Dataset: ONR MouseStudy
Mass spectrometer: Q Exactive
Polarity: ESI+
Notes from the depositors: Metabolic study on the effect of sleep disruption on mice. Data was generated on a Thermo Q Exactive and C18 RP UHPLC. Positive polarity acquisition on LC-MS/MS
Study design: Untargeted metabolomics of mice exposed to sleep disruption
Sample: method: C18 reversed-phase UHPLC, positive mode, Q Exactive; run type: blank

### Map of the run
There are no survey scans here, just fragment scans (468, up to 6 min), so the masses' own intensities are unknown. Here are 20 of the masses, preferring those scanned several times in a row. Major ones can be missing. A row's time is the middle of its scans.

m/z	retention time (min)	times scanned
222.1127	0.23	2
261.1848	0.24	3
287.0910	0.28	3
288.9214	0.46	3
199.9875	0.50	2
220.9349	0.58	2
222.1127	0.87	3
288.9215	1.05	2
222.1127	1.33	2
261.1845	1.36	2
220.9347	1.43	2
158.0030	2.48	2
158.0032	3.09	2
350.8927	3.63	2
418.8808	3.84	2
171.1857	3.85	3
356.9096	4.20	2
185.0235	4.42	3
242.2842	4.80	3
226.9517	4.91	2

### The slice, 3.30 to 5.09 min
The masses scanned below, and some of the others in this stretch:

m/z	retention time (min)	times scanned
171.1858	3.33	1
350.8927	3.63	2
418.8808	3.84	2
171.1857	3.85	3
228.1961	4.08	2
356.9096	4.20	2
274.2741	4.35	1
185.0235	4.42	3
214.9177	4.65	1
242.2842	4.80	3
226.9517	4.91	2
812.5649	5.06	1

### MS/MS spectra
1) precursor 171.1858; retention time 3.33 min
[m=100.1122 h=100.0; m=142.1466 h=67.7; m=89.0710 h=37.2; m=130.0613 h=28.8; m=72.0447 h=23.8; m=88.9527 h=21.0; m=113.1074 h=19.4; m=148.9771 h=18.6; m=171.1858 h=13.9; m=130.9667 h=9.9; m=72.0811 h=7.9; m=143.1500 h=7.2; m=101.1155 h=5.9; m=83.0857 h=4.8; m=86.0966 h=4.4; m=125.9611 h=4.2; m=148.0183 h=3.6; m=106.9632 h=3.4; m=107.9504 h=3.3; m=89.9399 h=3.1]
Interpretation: Ion C10H23N2+, likely [M+H]+ of C10H22N2; structure open. Confidence 0.87.
Assigned peaks: 72.0811 = C4H10N+ loss of C6H13N; 83.0857 = C6H11+ loss of C4H12N2; 86.0966 = C5H12N+ loss of C5H11N; 100.1122 = C6H14N+ loss of C4H9N; 113.1074 = C6H13N2+ loss of C4H10; 171.1858 = C10H23N2+ precursor
Structure candidates for C10H22N2 [M+H]+, most likely first: N,N,N',N'-tetraethylethene-1,2-diamine, CCN(C=CN(CC)CC)CC 17%; not listed 83%

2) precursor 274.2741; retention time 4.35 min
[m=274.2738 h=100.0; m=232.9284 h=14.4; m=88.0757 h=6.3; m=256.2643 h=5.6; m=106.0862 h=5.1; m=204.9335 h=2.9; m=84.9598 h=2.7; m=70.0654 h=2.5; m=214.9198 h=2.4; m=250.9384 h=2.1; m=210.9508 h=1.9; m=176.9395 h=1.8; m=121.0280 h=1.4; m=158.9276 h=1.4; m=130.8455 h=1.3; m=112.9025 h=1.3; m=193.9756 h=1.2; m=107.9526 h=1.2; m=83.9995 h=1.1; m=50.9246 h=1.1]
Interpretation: Ion formula C16H36NO2+; adduct and structure open.

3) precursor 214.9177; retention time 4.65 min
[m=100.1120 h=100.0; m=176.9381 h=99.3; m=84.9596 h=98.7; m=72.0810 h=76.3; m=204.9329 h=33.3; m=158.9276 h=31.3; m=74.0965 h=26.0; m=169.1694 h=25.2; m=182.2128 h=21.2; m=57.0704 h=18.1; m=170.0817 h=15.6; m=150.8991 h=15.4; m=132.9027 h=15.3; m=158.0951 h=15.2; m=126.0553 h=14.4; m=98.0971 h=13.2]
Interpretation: Formula: undetermined. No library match.

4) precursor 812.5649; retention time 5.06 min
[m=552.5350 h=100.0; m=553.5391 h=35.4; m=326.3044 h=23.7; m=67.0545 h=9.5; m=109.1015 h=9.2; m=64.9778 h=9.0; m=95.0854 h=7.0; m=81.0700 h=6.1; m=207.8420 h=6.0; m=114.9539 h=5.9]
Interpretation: Ion formula probably C39H83NNaO14+. This ion alone may not settle the call.

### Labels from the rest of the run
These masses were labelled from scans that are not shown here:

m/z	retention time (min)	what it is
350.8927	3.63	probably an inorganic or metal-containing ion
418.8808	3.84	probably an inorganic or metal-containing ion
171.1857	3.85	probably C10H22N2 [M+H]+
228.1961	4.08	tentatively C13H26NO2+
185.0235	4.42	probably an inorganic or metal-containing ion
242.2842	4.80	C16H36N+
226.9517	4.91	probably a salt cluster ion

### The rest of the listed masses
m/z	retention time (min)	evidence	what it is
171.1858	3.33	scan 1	probably C10H22N2 [M+H]+
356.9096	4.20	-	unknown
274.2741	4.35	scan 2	probably C16H36NO2+
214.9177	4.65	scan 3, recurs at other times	unknown (perhaps background, or a peak's tail)
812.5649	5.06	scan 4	tentatively C39H83NNaO14+